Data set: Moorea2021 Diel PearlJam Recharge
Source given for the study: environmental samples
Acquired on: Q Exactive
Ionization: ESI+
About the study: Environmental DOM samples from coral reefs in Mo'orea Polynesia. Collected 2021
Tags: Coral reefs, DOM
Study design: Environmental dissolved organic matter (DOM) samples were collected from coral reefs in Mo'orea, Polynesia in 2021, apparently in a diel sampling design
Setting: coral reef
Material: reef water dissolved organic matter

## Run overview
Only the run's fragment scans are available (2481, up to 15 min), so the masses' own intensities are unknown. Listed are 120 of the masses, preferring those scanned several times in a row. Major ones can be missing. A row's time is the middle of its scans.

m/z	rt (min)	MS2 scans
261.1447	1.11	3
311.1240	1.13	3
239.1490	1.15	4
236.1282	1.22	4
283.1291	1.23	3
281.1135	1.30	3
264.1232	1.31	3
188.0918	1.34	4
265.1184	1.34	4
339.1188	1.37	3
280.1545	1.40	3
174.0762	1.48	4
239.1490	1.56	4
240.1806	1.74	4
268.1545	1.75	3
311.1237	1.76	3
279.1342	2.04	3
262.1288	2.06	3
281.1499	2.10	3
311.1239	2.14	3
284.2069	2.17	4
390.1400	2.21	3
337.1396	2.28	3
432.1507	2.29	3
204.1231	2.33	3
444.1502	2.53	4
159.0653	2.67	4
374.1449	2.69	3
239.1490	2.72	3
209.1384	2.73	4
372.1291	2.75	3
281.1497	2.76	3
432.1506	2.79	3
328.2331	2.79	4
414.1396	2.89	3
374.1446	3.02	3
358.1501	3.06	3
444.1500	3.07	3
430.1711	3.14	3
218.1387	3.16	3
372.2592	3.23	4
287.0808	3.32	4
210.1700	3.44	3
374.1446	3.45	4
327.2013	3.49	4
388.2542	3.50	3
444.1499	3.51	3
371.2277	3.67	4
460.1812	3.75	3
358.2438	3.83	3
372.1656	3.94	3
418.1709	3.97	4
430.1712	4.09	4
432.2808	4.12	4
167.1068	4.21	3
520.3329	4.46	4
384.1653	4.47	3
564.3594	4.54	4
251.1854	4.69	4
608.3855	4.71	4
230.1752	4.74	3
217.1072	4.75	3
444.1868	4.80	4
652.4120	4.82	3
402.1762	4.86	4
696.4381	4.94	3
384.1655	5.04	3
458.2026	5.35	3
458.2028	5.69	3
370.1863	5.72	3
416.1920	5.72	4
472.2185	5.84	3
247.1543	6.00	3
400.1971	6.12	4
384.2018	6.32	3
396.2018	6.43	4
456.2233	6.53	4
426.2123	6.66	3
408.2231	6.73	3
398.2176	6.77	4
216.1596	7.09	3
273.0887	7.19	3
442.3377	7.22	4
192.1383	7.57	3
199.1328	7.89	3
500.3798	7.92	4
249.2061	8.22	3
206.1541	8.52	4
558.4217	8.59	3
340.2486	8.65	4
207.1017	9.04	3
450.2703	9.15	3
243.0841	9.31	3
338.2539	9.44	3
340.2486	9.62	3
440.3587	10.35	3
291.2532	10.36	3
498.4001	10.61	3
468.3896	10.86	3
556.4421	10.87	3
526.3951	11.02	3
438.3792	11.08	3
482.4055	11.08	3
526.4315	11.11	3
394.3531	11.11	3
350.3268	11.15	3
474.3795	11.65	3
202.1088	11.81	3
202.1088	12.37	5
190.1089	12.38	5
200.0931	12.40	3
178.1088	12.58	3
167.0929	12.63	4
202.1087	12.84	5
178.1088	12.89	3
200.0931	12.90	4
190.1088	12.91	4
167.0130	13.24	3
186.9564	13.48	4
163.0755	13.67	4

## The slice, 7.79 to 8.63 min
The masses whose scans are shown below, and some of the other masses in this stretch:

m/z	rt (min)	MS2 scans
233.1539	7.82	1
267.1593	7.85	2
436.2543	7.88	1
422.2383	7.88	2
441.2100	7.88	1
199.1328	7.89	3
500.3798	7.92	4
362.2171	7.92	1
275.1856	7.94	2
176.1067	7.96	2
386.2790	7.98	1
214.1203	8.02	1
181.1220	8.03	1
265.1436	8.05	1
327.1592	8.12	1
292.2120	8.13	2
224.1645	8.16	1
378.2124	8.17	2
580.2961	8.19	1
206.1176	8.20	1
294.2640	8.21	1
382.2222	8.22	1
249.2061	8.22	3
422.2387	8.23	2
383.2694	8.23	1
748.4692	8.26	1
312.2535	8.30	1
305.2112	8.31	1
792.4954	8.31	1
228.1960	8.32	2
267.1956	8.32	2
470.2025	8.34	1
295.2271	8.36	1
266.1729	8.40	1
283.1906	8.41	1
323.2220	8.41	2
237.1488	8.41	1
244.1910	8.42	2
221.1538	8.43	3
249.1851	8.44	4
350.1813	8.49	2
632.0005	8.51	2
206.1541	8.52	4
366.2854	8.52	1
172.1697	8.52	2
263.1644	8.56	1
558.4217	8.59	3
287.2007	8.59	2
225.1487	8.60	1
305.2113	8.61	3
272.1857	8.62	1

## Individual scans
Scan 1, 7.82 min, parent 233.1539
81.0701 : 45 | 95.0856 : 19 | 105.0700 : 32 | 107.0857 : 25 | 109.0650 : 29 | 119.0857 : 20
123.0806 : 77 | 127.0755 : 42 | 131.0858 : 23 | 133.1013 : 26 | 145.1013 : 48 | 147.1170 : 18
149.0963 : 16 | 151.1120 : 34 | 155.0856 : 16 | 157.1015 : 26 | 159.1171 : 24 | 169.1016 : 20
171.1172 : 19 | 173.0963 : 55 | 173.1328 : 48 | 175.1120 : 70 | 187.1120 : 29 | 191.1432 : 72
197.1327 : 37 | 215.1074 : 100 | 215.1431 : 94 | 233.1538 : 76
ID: Composition C15H21O2+; not identified further. Confidence 1.00.
Peak assignments:
- 81.0701 C6H9+
- 95.0856 C7H11+
- 105.0700 C8H9+
- 107.0857 C8H11+
- 109.0650 C7H9O+
- 119.0857 C9H11+
- 123.0806 C8H11O+
- 127.0755 C7H11O2+
- 131.0858 C10H11+
- 133.1013 C10H13+
- 145.1013 C11H13+ loss of C4H8O2
- 147.1170 C11H15+ loss of C4H6O2
- 149.0963 C10H13O+ loss of C5H8O
- 151.1120 C10H15O+ loss of C5H6O
- 155.0856 C12H11+
- 157.1015 C12H13+ loss of C3H8O2
- 159.1171 C12H15+ loss of C3H6O2
- 169.1016 C13H13+
- 171.1172 C13H15+ loss of C2H6O2
- 173.0963 C12H13O+ loss of C3H8O
- 173.1328 C13H17+ loss of C2H4O2
- 175.1120 C12H15O+ loss of C3H6O
- 187.1120 C13H15O+ loss of C2H6O
- 191.1432 C13H19O+ loss of C2H2O
- 197.1327 C15H17+ loss of 2 H2O
- 215.1431 C15H19O+ loss of H2O
- 233.1538 C15H21O2+ (precursor)

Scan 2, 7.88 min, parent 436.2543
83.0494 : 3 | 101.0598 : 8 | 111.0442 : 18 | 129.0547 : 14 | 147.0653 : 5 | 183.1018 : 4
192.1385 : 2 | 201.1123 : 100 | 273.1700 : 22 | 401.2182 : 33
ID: [M+NH4]+ of C20H34O9; probably (AA-BD)2 linear, O=C(O)CCCCC(=O)OCCCCOC(=O)CCCCC(=O)OCCCCO or a near isomer. Confidence 0.72.
Peak assignments:
- 101.0598 C5H9O2+
- 111.0442 C6H7O2+
- 129.0547 C6H9O3+
- 147.0653 C6H11O4+
- 201.1123 C10H17O4+
- 273.1700 C14H25O5+
- 401.2182 C20H33O8+ loss of H2O + NH3
Ranked candidates for C20H34O9 [M+NH4]+:
- 0.11 (AA-BD)2 linear, O=C(O)CCCCC(=O)OCCCCOC(=O)CCCCC(=O)OCCCCO
- 0.03 O=C(O)CCCCC(=O)OCCCCOCCCCOC(=O)CCCCC(=O)O (in silico)
- 0.86 not listed

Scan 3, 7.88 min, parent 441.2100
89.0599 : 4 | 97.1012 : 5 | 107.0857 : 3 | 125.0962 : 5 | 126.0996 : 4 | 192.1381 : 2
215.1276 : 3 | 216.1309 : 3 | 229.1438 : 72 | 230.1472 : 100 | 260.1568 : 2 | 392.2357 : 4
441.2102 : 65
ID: Comes out with scan 2, and together they fit one molecule, C20H34O9, as [M+NH4]+ there and [M+Na]+ here. That would make the ion C20H34NaO9+.

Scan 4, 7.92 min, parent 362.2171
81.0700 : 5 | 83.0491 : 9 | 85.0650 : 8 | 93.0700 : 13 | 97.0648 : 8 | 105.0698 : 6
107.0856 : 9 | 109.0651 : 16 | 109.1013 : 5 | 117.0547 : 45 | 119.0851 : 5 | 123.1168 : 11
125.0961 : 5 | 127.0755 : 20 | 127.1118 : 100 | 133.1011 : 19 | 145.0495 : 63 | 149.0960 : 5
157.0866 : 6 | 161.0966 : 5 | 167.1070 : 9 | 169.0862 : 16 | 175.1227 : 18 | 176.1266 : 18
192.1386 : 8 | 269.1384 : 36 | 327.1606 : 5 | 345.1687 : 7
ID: Ion formula probably C17H32NO7+. The call may need more than this one scan. Confidence 0.52.
Peak assignments:
- 81.0700 C6H9+
- 83.0491 C5H7O+
- 85.0650 C5H9O+
- 93.0700 C7H9+
- 97.0648 C6H9O+
- 105.0698 C8H9+
- 107.0856 C8H11+
- 109.0651 C7H9O+
- 109.1013 C8H13+
- 117.0547 C5H9O3+
- 119.0851 C9H11+
- 123.1168 C9H15+
- 125.0961 C8H13O+
- 127.0755 C7H11O2+
- 127.1118 C8H15O+
- 133.1011 C10H13+
- 145.0495 C6H9O4+
- 149.0960 C10H13O+
- 157.0866 C8H13O3+
- 161.0966 C11H13O+
- 167.1070 C10H15O2+
- 169.0862 C9H13O3+
- 192.1386 C12H18NO+
- 269.1384 C14H21O5+

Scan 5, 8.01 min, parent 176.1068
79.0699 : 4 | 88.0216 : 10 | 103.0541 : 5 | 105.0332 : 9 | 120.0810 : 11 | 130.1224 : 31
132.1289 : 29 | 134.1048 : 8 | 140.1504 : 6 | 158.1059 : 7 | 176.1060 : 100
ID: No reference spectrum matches. No confident formula. By mass alone: 120.0810 C8H10N+, 105.0332 C7H5O+, 103.0541 C8H7+. Possible markers: 120.0810 (phenylalanine immonium), 105.0332 (benzoyl).

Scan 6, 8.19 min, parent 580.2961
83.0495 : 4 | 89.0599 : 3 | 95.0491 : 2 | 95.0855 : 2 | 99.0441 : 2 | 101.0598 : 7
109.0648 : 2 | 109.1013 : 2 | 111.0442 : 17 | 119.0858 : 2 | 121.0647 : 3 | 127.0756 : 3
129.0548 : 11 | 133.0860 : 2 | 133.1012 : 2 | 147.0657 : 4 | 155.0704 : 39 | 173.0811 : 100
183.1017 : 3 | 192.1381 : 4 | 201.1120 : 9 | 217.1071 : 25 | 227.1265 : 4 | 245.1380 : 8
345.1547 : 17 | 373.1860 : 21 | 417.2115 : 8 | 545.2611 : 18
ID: Ion C26H46NO13+, likely [M+NH4]+ of C26H42O13; structure open. Confidence 0.82.
Peak assignments:
- 101.0598 C5H9O2+
- 111.0442 C6H7O2+
- 129.0548 C6H9O3+
- 155.0704 C8H11O3+
- 173.0811 C8H13O4+
- 201.1120 C10H17O4+
- 217.1071 C10H17O5+
- 245.1380 C12H21O5+
- 345.1547 C16H25O8+
- 373.1860 C18H29O8+
- 417.2115 C20H33O9+
- 545.2611 C26H41O12+ loss of H2O + NH3

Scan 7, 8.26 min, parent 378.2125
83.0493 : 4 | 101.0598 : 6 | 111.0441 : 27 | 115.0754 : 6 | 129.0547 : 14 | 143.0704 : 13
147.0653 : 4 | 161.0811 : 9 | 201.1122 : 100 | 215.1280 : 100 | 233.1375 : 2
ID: Ion C17H32NO8+, likely [M+NH4]+ of C17H28O8; structure open. Confidence 0.97.
Peak assignments:
- 83.0493 C5H7O+
- 101.0598 C5H9O2+
- 111.0441 C6H7O2+
- 115.0754 C6H11O2+
- 129.0547 C6H9O3+
- 143.0704 C7H11O3+
- 147.0653 C6H11O4+
- 161.0811 C7H13O4+
- 201.1122 C10H17O4+
- 215.1280 C11H19O4+
Ranked candidates for C17H28O8 [M+NH4]+:
- 0.07 COC(=O)CCCCC(=O)OCCCCOC(=O)CCCCC(=O)O (in silico)
- 0.04 O=C(O)CCCCCC(=O)OCCCCOC(=O)CCCCC(=O)O (in silico)
- 0.89 not listed

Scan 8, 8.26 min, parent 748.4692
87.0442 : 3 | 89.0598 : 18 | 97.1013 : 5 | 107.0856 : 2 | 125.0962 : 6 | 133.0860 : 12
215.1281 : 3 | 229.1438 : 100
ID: Ion C34H70NO16+, likely [M+NH4]+ of C34H66O16; structure open. Confidence 0.97.
Peak assignments:
- 89.0598 C4H9O2+
- 97.1013 C7H13+
- 125.0962 C8H13O+
- 133.0860 C6H13O3+
- 229.1438 C12H21O4+
Ranked candidates for C34H66O16 [M+NH4]+:
- 0.09 COC(=O)CCCCCCCC(=O)OCCOCCOCCOCCOCCOCCOCCOCCOCCOCCOCCOCCO (in silico)
- 0.03 O=C(O)CCCCCCCCC(=O)OCCOCCOCCOCCOCCOCCOCCOCCOCCOCCOCCOCCO (in silico)
- 0.88 not listed

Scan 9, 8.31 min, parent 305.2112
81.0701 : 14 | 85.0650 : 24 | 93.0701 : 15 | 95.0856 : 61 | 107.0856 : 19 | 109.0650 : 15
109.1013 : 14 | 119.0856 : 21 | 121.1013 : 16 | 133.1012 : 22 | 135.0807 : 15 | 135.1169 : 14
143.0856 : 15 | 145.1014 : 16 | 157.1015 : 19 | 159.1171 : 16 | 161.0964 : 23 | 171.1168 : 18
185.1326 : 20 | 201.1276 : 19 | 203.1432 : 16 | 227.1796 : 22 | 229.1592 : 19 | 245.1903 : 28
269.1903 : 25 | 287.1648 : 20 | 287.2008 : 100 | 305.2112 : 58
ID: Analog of parthenolide (C=C1C(=O)OC2C1CCC(C)=CCCC1(C)OC21); mass difference +56.0626, +C4H8. So [M+H]+ of C19H28O3. The scaffold is a hypothesis.
Peak assignments:
- 81.0701 C6H9+
- 93.0701 C7H9+
- 95.0856 C7H11+
- 107.0856 C8H11+
- 109.0650 C7H9O+
- 109.1013 C8H13+
- 119.0856 C9H11+
- 121.1013 C9H13+
- 133.1012 C10H13+
- 135.1169 C10H15+
- 143.0856 C11H11+
- 145.1014 C11H13+
- 157.1015 C12H13+
- 159.1171 C12H15+
- 161.0964 C11H13O+
- 171.1168 C13H15+
- 185.1326 C14H17+
- 203.1432 C14H19O+
- 227.1796 C17H23+ loss of C2H6O3
- 229.1592 C16H21O+ loss of C3H8O2
- 245.1903 C17H25O+ loss of C2H4O2
- 269.1903 C19H25O+ loss of 2 H2O
- 287.2008 C19H27O2+ loss of H2O
- 305.2112 C19H29O3+ (precursor)

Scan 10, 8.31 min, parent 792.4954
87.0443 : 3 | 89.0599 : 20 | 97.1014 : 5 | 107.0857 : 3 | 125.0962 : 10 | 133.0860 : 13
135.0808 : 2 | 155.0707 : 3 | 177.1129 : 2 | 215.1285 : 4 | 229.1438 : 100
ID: Ion C36H74NO17+, likely [M+NH4]+ of C36H70O17; structure open. Confidence 0.88.
Peak assignments:
- 89.0599 C4H9O2+
- 97.1014 C7H13+
- 125.0962 C8H13O+
- 133.0860 C6H13O3+
- 229.1438 C12H21O4+
Ranked candidates for C36H70O17 [M+NH4]+:
- 0.13 COC(=O)CCCCCCCC(=O)OCCOCCOCCOCCOCCOCCOCCOCCOCCOCCOCCOCCOCCO (in silico)
- 0.03 O=C(O)CCCCCCCCC(=O)OCCOCCOCCOCCOCCOCCOCCOCCOCCOCCOCCOCCOCCO (in silico)
- 0.84 not listed

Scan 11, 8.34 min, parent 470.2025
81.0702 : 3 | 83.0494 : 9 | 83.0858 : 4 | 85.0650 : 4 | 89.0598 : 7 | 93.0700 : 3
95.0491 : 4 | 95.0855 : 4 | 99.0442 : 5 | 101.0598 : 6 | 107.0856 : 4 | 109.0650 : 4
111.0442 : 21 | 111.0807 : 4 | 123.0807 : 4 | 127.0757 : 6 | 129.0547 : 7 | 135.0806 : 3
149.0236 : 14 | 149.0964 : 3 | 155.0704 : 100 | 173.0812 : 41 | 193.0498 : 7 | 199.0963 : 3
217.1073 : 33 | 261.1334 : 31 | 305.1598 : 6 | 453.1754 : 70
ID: Ion C22H32NO10+, likely [M+NH4]+ of C22H28O10; structure open. Confidence 0.92. Class: Carboxylic acids and derivatives.
Peak assignments:
- 83.0494 C5H7O+
- 85.0650 C5H9O+
- 89.0598 C4H9O2+
- 99.0442 C5H7O2+
- 101.0598 C5H9O2+
- 107.0856 C8H11+
- 109.0650 C7H9O+
- 111.0442 C6H7O2+
- 111.0807 C7H11O+
- 127.0757 C7H11O2+
- 129.0547 C6H9O3+
- 149.0236 C8H5O3+
- 155.0704 C8H11O3+
- 173.0812 C8H13O4+
- 193.0498 C10H9O4+
- 217.1073 C10H17O5+
- 261.1334 C12H21O6+
- 305.1598 C14H25O7+
- 453.1754 C22H29O10+ loss of NH3
Ranked candidates for C22H28O10 [M+NH4]+:
- 0.43 O=C1CCCCC(=O)OCCOCCOC(=O)c2ccccc2C(=O)OCCOCCO1
- 0.05 O=C1CCCCC(=O)OCCOCCOC(=O)c2cccc(c2)C(=O)OCCOCCO1
- 0.04 O=C1CCCCC(=O)OCCOC(=O)c2ccccc2C(=O)OCCOCCOCCO1 (in silico)
- 0.48 not listed

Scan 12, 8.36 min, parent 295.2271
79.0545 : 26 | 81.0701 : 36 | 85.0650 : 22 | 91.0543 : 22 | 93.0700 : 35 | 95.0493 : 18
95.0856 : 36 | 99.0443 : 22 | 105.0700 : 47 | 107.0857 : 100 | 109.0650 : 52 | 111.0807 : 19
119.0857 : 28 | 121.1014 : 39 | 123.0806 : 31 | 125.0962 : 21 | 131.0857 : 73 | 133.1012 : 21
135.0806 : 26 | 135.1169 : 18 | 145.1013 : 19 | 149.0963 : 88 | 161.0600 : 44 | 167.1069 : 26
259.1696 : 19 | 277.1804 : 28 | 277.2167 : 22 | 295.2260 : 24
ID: Composition C18H31O3+; not identified further. Confidence 1.00.
Peak assignments:
- 79.0545 C6H7+
- 81.0701 C6H9+
- 85.0650 C5H9O+
- 91.0543 C7H7+
- 93.0700 C7H9+
- 95.0493 C6H7O+
- 95.0856 C7H11+
- 99.0443 C5H7O2+
- 105.0700 C8H9+
- 107.0857 C8H11+
- 109.0650 C7H9O+
- 111.0807 C7H11O+
- 119.0857 C9H11+
- 121.1014 C9H13+
- 123.0806 C8H11O+
- 125.0962 C8H13O+
- 131.0857 C10H11+
- 133.1012 C10H13+
- 135.0806 C9H11O+
- 135.1169 C10H15+
- 145.1013 C11H13+
- 149.0963 C10H13O+
- 167.1069 C10H15O2+
- 277.2167 C18H29O2+ loss of H2O
- 295.2260 C18H31O3+ (precursor)

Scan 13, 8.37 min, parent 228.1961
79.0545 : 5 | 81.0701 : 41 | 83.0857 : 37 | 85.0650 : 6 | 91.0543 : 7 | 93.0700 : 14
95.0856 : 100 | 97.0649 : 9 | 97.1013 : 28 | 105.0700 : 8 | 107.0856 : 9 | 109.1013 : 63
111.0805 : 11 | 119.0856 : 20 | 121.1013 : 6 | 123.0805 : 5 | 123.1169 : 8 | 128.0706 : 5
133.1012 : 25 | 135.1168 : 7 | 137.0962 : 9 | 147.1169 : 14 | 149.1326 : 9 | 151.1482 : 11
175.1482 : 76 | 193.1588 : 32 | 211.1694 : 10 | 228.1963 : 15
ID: Composition C13H26NO2+; not identified further. Confidence 1.00. Class: Fatty Acyls.
Peak assignments:
- 79.0545 C6H7+
- 81.0701 C6H9+
- 83.0857 C6H11+
- 85.0650 C5H9O+
- 91.0543 C7H7+
- 93.0700 C7H9+
- 95.0856 C7H11+
- 97.0649 C6H9O+
- 97.1013 C7H13+
- 105.0700 C8H9+
- 107.0856 C8H11+
- 109.1013 C8H13+
- 111.0805 C7H11O+
- 119.0856 C9H11+
- 121.1013 C9H13+
- 123.0805 C8H11O+
- 123.1169 C9H15+
- 128.0706 C6H10NO2+
- 133.1012 C10H13+
- 135.1168 C10H15+
- 147.1169 C11H15+
- 149.1326 C11H17+
- 151.1482 C11H19+ loss of C2H7NO2
- 175.1482 C13H19+ loss of 2 H2O + NH3
- 193.1588 C13H21O+ loss of H2O + NH3
- 211.1694 C13H23O2+ loss of NH3
- 228.1963 C13H26NO2+ (precursor)

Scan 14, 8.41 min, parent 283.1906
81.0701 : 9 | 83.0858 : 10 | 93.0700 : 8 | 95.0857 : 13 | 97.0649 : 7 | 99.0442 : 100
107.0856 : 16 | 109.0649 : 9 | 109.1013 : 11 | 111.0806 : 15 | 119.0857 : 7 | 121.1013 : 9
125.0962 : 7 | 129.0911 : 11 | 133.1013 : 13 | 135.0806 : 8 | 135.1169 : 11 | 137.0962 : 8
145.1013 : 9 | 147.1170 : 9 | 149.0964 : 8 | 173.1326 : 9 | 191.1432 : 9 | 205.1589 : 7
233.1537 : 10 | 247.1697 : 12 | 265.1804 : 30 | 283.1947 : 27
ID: Ion C16H27O4+, likely [M+H]+ of C16H26O4; structure open. Confidence 0.85.
Peak assignments:
- 81.0701 C6H9+
- 83.0858 C6H11+
- 93.0700 C7H9+
- 95.0857 C7H11+
- 97.0649 C6H9O+
- 99.0442 C5H7O2+
- 107.0856 C8H11+
- 109.0649 C7H9O+
- 109.1013 C8H13+
- 111.0806 C7H11O+
- 119.0857 C9H11+
- 121.1013 C9H13+
- 125.0962 C8H13O+
- 129.0911 C7H13O2+
- 133.1013 C10H13+
- 135.0806 C9H11O+
- 135.1169 C10H15+
- 137.0962 C9H13O+
- 145.1013 C11H13+
- 147.1170 C11H15+
- 149.0964 C10H13O+
- 173.1326 C13H17+
- 191.1432 C13H19O+ loss of C3H8O3
- 205.1589 C14H21O+ loss of C2H6O3
- 233.1537 C15H21O2+
- 247.1697 C16H23O2+ loss of 2 H2O
- 265.1804 C16H25O3+ loss of H2O

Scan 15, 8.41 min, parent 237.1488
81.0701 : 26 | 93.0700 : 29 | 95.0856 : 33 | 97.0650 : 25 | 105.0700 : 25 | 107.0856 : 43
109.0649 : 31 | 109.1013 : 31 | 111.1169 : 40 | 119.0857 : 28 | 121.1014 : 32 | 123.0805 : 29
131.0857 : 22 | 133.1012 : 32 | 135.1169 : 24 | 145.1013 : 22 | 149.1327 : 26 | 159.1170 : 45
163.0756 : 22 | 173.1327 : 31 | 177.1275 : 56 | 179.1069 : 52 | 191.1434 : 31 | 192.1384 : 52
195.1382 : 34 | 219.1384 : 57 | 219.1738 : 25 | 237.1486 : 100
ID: Ion C14H21O3+, likely [M+H]+ of C14H20O3; structure open. Confidence 0.90.
Peak assignments:
- 81.0701 C6H9+
- 93.0700 C7H9+
- 95.0856 C7H11+
- 97.0650 C6H9O+
- 105.0700 C8H9+
- 107.0856 C8H11+
- 109.0649 C7H9O+
- 109.1013 C8H13+
- 111.1169 C8H15+
- 119.0857 C9H11+
- 121.1014 C9H13+
- 123.0805 C8H11O+
- 131.0857 C10H11+
- 133.1012 C10H13+
- 135.1169 C10H15+
- 145.1013 C11H13+ loss of C3H8O3
- 149.1327 C11H17+ loss of C3H4O3
- 159.1170 C12H15+ loss of C2H6O3
- 163.0756 C10H11O2+ loss of C4H10O
- 173.1327 C13H17+ loss of CH2O2 + H2O
- 177.1275 C12H17O+ loss of C2H4O2
- 179.1069 C11H15O2+ loss of C3H6O
- 191.1434 C13H19O+ loss of CH2O2
- 195.1382 C12H19O2+ loss of C2H2O
- 219.1384 C14H19O2+ loss of H2O
- 237.1486 C14H21O3+ (precursor)
Ranked candidates for C14H20O3 [M+H]+:
- 0.10 CC(=O)C=C(C)C12OOC(C=C1C)CC2(C)C
- 0.90 not listed

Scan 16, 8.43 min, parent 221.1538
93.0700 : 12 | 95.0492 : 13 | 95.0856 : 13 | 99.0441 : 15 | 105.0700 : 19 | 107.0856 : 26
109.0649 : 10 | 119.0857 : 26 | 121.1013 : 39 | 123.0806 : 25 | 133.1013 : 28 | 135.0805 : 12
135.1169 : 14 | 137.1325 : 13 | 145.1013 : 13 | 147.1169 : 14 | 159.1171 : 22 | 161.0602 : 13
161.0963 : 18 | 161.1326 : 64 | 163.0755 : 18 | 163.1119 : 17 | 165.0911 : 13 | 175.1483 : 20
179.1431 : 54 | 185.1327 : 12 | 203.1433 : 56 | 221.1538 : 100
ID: Composition C14H21O2+; not identified further. Confidence 1.00.
Peak assignments:
- 93.0700 C7H9+
- 95.0492 C6H7O+
- 95.0856 C7H11+
- 99.0441 C5H7O2+
- 105.0700 C8H9+
- 107.0856 C8H11+
- 109.0649 C7H9O+
- 119.0857 C9H11+
- 121.1013 C9H13+
- 123.0806 C8H11O+ loss of C6H10O
- 133.1013 C10H13+ loss of C4H8O2
- 135.0805 C9H11O+ loss of C5H10O
- 135.1169 C10H15+ loss of C4H6O2
- 137.1325 C10H17+ loss of C4H4O2
- 145.1013 C11H13+ loss of C3H8O2
- 147.1169 C11H15+ loss of C3H6O2
- 159.1171 C12H15+ loss of C2H6O2
- 161.0963 C11H13O+ loss of C3H8O
- 161.1326 C12H17+ loss of C2H4O2
- 163.0755 C10H11O2+ loss of C4H10
- 163.1119 C11H15O+ loss of C3H6O
- 165.0911 C10H13O2+ loss of C4H8
- 175.1483 C13H19+ loss of CH2O2
- 179.1431 C12H19O+ loss of C2H2O
- 185.1327 C14H17+ loss of 2 H2O
- 203.1433 C14H19O+ loss of H2O
- 221.1538 C14H21O2+ (precursor)

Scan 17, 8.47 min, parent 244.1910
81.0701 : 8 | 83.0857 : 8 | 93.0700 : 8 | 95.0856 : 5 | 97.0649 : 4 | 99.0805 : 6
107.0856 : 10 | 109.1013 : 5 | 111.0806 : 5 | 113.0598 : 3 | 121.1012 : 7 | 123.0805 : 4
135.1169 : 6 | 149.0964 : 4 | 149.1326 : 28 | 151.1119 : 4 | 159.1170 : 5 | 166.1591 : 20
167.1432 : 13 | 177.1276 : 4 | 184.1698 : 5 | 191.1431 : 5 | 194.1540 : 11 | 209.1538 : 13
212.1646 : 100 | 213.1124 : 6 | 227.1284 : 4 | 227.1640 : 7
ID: Composition C13H26NO3+; not identified further. Confidence 1.00.
Peak assignments:
- 81.0701 C6H9+
- 83.0857 C6H11+
- 93.0700 C7H9+
- 95.0856 C7H11+
- 97.0649 C6H9O+
- 99.0805 C6H11O+
- 107.0856 C8H11+
- 109.1013 C8H13+
- 111.0806 C7H11O+
- 121.1012 C9H13+
- 135.1169 C10H15+
- 149.1326 C11H17+
- 159.1170 C12H15+
- 166.1591 C11H20N+ loss of C2H6O3
- 167.1432 C11H19O+ loss of C2H7NO2
- 177.1276 C12H17O+
- 184.1698 C11H22NO+ loss of C2H4O2
- 191.1431 C13H19O+ loss of 2 H2O + NH3
- 194.1540 C12H20NO+
- 209.1538 C13H21O2+ loss of H2O + NH3
- 212.1646 C12H22NO2+ loss of CH4O
- 227.1640 C13H23O3+ loss of NH3

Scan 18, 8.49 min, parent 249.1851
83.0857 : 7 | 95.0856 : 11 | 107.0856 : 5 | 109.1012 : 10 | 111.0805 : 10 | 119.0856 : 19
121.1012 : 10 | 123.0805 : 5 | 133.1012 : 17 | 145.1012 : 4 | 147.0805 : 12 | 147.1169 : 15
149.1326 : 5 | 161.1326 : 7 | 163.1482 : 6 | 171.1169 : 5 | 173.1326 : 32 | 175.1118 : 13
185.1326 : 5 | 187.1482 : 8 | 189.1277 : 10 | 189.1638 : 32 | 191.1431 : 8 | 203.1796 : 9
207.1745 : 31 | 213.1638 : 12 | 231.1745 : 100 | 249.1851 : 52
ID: Composition C16H25O2+; not identified further. Confidence 1.00. Class: Prenol lipids.
Peak assignments:
- 83.0857 C6H11+
- 95.0856 C7H11+
- 107.0856 C8H11+
- 109.1012 C8H13+
- 111.0805 C7H11O+
- 119.0856 C9H11+
- 121.1012 C9H13+
- 123.0805 C8H11O+
- 133.1012 C10H13+
- 145.1012 C11H13+
- 147.0805 C10H11O+
- 147.1169 C11H15+
- 149.1326 C11H17+
- 161.1326 C12H17+ loss of C4H8O2
- 163.1482 C12H19+ loss of C4H6O2
- 171.1169 C13H15+
- 173.1326 C13H17+ loss of C3H8O2
- 175.1118 C12H15O+ loss of C4H10O
- 185.1326 C14H17+
- 187.1482 C14H19+ loss of C2H6O2
- 189.1277 C13H17O+ loss of C3H8O
- 189.1638 C14H21+ loss of C2H4O2
- 191.1431 C13H19O+ loss of C3H6O
- 203.1796 C15H23+ loss of CH2O2
- 207.1745 C14H23O+ loss of C2H2O
- 213.1638 C16H21+ loss of 2 H2O
- 231.1745 C16H23O+ loss of H2O
- 249.1851 C16H25O2+ (precursor)

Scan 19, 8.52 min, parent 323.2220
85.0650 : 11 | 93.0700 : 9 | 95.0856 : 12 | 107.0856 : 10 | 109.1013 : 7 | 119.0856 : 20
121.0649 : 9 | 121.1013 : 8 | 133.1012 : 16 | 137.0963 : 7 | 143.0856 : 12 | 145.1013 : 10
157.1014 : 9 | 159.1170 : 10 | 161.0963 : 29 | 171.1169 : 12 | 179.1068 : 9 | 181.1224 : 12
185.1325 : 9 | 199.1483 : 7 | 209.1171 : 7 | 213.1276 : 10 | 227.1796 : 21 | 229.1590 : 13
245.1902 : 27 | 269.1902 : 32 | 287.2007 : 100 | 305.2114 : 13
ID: Level 3: related to the [M+H-H2O]+ ion of aphidicolin, CC1(CO)C(O)CCC2(C)C1CCC1CC3CC12CCC3(O)CO, with +O -CH2 (+1.9793 Da). That gives C19H31O4+. The formula is firmer than the structure.
Peak assignments:
- 93.0700 C7H9+
- 95.0856 C7H11+
- 107.0856 C8H11+
- 109.1013 C8H13+
- 119.0856 C9H11+
- 121.0649 C8H9O+
- 121.1013 C9H13+
- 133.1012 C10H13+
- 137.0963 C9H13O+
- 143.0856 C11H11+
- 145.1013 C11H13+
- 157.1014 C12H13+
- 159.1170 C12H15+
- 161.0963 C11H13O+
- 171.1169 C13H15+
- 227.1796 C17H23+
- 229.1590 C16H21O+
- 269.1902 C19H25O+ loss of 3 H2O
- 287.2007 C19H27O2+ loss of 2 H2O
- 305.2114 C19H29O3+ loss of H2O

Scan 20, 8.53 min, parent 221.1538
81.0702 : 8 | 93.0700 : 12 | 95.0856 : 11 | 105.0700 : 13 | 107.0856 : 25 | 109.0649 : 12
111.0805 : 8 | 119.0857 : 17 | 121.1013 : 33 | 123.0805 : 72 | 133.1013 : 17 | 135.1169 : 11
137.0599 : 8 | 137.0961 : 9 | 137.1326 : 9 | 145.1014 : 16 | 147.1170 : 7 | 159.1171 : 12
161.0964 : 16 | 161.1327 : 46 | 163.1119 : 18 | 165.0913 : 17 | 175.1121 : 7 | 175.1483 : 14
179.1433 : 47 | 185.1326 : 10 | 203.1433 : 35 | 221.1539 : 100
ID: Composition C14H21O2+; not identified further. Confidence 1.00.
Peak assignments:
- 81.0702 C6H9+
- 93.0700 C7H9+
- 95.0856 C7H11+
- 105.0700 C8H9+
- 107.0856 C8H11+
- 109.0649 C7H9O+
- 111.0805 C7H11O+
- 119.0857 C9H11+
- 121.1013 C9H13+
- 123.0805 C8H11O+ loss of C6H10O
- 133.1013 C10H13+ loss of C4H8O2
- 135.1169 C10H15+ loss of C4H6O2
- 137.0599 C8H9O2+ loss of C6H12
- 137.0961 C9H13O+ loss of C5H8O
- 137.1326 C10H17+ loss of C4H4O2
- 145.1014 C11H13+ loss of C3H8O2
- 147.1170 C11H15+ loss of C3H6O2
- 159.1171 C12H15+ loss of C2H6O2
- 161.0964 C11H13O+ loss of C3H8O
- 161.1327 C12H17+ loss of C2H4O2
- 163.1119 C11H15O+ loss of C3H6O
- 165.0913 C10H13O2+ loss of C4H8
- 175.1121 C12H15O+ loss of C2H6O
- 175.1483 C13H19+ loss of CH2O2
- 179.1433 C12H19O+ loss of C2H2O
- 185.1326 C14H17+ loss of 2 H2O
- 203.1433 C14H19O+ loss of H2O
- 221.1539 C14H21O2+ (precursor)

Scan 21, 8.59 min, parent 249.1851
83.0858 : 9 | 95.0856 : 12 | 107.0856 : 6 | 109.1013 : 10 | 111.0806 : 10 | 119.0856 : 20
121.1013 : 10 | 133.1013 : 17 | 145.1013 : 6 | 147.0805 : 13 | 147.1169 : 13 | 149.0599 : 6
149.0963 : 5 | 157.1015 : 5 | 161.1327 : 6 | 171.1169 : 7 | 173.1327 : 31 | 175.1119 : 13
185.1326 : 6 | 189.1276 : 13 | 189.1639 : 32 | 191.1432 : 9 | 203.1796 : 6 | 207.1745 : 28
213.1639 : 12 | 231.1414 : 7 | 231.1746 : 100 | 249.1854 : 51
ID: Composition C16H25O2+; not identified further. Confidence 1.00. Class: Prenol lipids.
Peak assignments:
- 83.0858 C6H11+
- 95.0856 C7H11+
- 107.0856 C8H11+
- 109.1013 C8H13+
- 111.0806 C7H11O+
- 119.0856 C9H11+
- 121.1013 C9H13+
- 133.1013 C10H13+
- 145.1013 C11H13+
- 147.0805 C10H11O+
- 147.1169 C11H15+
- 149.0599 C9H9O2+
- 149.0963 C10H13O+
- 161.1327 C12H17+ loss of C4H8O2
- 171.1169 C13H15+
- 173.1327 C13H17+ loss of C3H8O2
- 175.1119 C12H15O+ loss of C4H10O
- 185.1326 C14H17+
- 189.1276 C13H17O+ loss of C3H8O
- 189.1639 C14H21+ loss of C2H4O2
- 191.1432 C13H19O+ loss of C3H6O
- 203.1796 C15H23+ loss of CH2O2
- 207.1745 C14H23O+ loss of C2H2O
- 213.1639 C16H21+ loss of 2 H2O
- 231.1746 C16H23O+ loss of H2O
- 249.1854 C16H25O2+ (precursor)

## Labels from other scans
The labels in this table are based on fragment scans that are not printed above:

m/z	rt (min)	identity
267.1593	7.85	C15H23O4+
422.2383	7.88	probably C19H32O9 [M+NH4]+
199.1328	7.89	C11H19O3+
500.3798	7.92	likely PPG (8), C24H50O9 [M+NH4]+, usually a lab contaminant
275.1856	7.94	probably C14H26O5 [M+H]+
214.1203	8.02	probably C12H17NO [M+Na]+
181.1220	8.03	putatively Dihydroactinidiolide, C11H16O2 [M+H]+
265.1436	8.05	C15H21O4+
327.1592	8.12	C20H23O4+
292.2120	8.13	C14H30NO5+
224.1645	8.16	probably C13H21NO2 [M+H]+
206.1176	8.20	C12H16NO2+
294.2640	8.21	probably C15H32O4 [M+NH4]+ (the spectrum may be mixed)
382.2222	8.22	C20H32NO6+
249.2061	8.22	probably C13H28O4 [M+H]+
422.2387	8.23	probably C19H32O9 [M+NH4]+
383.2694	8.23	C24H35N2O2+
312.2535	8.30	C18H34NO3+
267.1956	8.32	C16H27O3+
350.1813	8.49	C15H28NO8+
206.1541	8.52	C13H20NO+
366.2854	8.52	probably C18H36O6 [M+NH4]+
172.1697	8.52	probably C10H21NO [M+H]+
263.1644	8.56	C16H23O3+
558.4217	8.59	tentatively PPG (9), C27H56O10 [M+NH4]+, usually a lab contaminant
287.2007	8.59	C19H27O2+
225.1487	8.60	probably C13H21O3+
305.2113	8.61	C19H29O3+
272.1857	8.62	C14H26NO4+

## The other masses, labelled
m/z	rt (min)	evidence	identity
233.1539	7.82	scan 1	C15H21O2+
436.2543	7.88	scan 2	likely (AA-BD)2 linear or an isomer, C20H34O9 [M+NH4]+, usually a lab contaminant
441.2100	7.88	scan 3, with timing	probably [M+Na]+ of the molecule that gives 436.2543 (likely (AA-BD)2 linear or an isomer), usually a lab contaminant
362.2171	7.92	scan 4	tentatively C17H32NO7+
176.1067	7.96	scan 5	unknown
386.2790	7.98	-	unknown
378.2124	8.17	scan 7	probably C17H28O8 [M+NH4]+
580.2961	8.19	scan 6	probably C26H42O13 [M+NH4]+
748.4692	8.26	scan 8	probably C34H66O16 [M+NH4]+
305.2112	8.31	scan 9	probably C19H28O3 [M+H]+
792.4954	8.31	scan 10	probably C36H70O17 [M+NH4]+
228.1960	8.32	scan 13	C13H26NO2+
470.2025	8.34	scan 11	probably C22H28O10 [M+NH4]+
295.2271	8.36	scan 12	C18H31O3+
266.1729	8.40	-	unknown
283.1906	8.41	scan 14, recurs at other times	probably C16H26O4 [M+H]+ (perhaps background, or a peak's tail)
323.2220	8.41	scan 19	C19H31O4+
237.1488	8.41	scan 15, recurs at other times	probably C14H20O3 [M+H]+ (perhaps background, or a peak's tail)
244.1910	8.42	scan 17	C13H26NO3+
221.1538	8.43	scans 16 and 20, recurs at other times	C14H21O2+ (perhaps background, or a peak's tail)
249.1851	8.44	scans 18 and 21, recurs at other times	C16H25O2+ (perhaps background, or a peak's tail)
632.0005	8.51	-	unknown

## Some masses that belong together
- At 7.88 min, 2 masses probably come from one molecule, likely (AA-BD)2 linear or an isomer (C20H34O9), usually a lab contaminant: 436.2543 [M+NH4]+ and 441.2100 [M+Na]+.